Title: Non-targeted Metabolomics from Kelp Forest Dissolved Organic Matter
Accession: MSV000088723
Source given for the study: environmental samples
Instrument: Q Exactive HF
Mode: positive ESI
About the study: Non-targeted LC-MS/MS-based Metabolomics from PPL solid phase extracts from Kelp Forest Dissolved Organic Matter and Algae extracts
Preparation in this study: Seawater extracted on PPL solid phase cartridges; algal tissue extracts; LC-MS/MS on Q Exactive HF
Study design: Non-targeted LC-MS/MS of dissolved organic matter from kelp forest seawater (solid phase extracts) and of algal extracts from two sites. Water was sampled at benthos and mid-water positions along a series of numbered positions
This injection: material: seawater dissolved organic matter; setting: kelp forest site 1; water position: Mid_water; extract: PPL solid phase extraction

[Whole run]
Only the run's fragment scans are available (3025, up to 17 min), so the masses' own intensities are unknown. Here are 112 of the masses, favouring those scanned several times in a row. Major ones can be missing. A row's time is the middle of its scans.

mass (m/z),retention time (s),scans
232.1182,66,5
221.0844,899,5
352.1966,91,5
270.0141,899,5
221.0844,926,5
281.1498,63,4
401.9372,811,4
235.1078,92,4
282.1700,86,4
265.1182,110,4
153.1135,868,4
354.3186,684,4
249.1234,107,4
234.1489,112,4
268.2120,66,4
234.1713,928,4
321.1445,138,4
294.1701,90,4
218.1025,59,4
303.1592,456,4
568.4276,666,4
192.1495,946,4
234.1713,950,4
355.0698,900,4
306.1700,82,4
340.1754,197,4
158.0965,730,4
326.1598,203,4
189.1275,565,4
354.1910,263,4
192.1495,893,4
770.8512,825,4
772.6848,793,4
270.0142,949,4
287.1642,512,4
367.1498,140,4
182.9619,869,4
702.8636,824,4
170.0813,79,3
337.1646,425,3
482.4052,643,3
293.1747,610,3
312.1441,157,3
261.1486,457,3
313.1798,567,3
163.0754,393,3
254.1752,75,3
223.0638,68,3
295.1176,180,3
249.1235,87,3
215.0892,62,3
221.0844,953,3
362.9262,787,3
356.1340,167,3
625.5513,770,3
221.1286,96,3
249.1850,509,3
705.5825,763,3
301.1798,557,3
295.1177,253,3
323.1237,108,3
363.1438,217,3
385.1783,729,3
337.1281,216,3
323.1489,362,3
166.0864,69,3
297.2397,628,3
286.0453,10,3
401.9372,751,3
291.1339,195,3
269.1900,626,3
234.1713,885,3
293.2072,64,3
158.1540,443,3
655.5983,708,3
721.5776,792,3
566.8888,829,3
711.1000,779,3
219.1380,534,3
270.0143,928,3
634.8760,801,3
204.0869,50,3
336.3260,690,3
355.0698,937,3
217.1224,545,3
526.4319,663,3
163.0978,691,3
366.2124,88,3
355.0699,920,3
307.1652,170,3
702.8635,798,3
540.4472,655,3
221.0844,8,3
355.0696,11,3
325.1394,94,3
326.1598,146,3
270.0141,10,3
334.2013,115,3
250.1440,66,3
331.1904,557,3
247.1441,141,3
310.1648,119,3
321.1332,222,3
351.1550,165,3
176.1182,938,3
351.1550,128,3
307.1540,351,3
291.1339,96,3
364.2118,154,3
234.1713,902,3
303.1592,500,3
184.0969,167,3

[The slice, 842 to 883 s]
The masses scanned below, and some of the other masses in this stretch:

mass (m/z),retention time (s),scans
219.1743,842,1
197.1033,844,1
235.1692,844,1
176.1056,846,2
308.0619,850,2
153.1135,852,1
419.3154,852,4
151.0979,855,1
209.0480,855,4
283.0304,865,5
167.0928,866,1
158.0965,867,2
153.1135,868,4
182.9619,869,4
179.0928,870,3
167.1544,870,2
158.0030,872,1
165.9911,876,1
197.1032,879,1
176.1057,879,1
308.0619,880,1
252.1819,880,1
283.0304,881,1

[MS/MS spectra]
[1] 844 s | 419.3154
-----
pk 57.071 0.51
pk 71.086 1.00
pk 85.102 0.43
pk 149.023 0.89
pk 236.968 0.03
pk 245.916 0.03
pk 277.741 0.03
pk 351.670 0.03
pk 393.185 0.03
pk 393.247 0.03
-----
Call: Likely formula C26H42O4 ([M+H]+, ion C26H43O4+). Estimated probability 0.98. Class: Benzene and substituted derivatives.
Peak assignments:
57.071 = C4H9+
71.086 = C5H11+
85.102 = C6H13+
149.023 = C8H5O3+

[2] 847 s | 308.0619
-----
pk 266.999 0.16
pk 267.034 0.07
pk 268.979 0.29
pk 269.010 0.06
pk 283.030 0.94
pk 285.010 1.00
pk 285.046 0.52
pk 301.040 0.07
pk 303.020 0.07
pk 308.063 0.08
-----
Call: Reads as metal adduct ion. Estimated probability 0.62.

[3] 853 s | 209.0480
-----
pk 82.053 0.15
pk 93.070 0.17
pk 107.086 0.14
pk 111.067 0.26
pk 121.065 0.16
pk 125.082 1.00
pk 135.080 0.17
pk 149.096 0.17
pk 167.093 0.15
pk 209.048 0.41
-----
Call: By mass alone: 121.065 C8H9O+, 111.067 C4H7N4+, 93.070 C7H9+.

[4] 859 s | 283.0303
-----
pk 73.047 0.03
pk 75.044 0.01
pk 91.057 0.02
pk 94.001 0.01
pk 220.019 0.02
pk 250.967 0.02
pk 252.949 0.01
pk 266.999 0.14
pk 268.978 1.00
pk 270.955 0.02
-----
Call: Reads as inorganic or metal-containing ion. Estimated probability 0.80.

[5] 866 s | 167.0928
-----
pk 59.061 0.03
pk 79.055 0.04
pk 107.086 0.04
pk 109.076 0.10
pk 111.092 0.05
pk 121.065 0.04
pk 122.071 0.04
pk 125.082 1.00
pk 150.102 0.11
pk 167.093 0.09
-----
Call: Likely formula C7H10N4O ([M+H]+, ion C7H11N4O+). Estimated probability 0.90.
Peak assignments:
109.076 = C6H9N2+ (CH2N2O lost)
111.092 = C6H11N2+ (CN2O lost)
122.071 = C6H8N3+ (CH3NO lost)
125.082 = C5H9N4+ (C2H2O lost)
167.093 = C7H11N4O+ (precursor)
Possible structures for C7H10N4O [M+H]+ (probability):
0.06 CC(=O)Nc1nc(C)nc(C)n1 (in silico)
0.05 CC(=O)Nc1nnc(C)c(C)n1 (in silico)
0.04 N-[6-(methylamino)pyrimidin-4-yl]acetamide, CNc1cc(NC(C)=O)ncn1
0.85 something else

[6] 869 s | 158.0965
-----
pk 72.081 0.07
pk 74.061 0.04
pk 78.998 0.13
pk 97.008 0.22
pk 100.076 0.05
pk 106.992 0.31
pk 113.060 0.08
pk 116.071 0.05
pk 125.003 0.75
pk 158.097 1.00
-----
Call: Not annotated.

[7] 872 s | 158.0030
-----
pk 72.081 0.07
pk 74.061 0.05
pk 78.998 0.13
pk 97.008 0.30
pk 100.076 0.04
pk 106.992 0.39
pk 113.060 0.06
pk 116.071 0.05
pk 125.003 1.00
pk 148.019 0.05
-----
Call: No confident match or formula.

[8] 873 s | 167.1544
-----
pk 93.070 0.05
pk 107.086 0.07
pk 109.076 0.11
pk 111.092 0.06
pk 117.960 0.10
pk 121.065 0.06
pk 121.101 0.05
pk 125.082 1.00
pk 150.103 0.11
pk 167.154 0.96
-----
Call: Best ion formula, uncertain: C10H19N2+. This spectrum alone may not be enough to confirm it. Some main peaks are unassigned, so the spectrum may be mixed.

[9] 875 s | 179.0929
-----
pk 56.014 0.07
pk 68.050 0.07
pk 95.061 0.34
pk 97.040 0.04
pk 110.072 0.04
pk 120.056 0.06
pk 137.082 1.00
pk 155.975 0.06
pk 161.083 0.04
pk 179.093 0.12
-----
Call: Likely formula C8H10N4O ([M+H]+, ion C8H11N4O+). Estimated probability 0.89.
Peak assignments:
56.014 = C2H2NO+
68.050 = C4H6N+
95.061 = C5H7N2+ (C3H4N2O lost)
120.056 = C6H6N3+ (C2H5NO lost)
137.082 = C6H9N4+ (C2H2O lost)
161.083 = C8H9N4+ (H2O lost)
179.093 = C8H11N4O+ (precursor)

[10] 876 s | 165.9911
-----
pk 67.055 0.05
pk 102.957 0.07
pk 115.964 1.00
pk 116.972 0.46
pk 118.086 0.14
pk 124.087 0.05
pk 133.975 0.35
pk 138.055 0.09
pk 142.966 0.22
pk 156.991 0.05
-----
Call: Reads as inorganic or metal-containing ion. Estimated probability 0.80.

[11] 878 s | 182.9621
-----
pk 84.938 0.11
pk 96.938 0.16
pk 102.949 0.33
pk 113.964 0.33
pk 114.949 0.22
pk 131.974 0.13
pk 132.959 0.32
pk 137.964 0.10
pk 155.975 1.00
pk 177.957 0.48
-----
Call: Reads as inorganic or metal-containing ion. Estimated probability 0.80.

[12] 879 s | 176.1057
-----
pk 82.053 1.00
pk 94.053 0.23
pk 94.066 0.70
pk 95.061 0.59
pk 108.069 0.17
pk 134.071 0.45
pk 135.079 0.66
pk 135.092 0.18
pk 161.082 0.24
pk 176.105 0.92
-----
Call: By mass alone: 135.092 C8H11N2+, 134.071 C7H8N3+, 94.066 C6H8N+.

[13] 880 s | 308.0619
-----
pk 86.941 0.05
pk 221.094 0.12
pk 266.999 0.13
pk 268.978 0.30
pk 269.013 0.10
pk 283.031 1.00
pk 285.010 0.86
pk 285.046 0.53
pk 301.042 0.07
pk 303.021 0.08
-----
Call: Reads as metal adduct ion. Estimated probability 0.62.

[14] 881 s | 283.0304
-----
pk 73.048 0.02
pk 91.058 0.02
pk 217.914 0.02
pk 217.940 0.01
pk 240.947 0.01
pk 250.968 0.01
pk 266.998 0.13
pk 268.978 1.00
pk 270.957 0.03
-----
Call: Reads as inorganic or metal-containing ion. Estimated probability 0.80.

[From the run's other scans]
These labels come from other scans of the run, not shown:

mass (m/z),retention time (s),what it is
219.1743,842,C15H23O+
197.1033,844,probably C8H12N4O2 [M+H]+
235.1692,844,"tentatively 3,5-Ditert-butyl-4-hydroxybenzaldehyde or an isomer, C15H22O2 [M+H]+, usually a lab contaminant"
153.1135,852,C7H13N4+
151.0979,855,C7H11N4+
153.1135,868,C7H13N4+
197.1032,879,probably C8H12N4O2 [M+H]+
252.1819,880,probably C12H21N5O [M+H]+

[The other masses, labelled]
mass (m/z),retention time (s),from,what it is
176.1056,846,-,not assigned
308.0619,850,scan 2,probably a metal adduct ion
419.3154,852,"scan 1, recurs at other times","probably C26H42O4 [M+H]+ (perhaps background, or a peak's tail)"
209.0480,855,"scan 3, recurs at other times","not assigned (perhaps background, or a peak's tail)"
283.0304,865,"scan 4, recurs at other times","probably an inorganic or metal-containing ion (perhaps background, or a peak's tail)"
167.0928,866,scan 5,probably C7H10N4O [M+H]+
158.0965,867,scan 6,not assigned
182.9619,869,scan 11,probably an inorganic or metal-containing ion
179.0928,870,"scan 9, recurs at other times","probably C8H10N4O [M+H]+ (perhaps background, or a peak's tail)"
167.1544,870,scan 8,tentatively C10H19N2+ (the spectrum may be mixed)
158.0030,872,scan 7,not assigned
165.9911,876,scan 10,probably an inorganic or metal-containing ion
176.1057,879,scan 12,not assigned
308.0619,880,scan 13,probably a metal adduct ion
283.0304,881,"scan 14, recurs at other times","probably an inorganic or metal-containing ion (perhaps background, or a peak's tail)"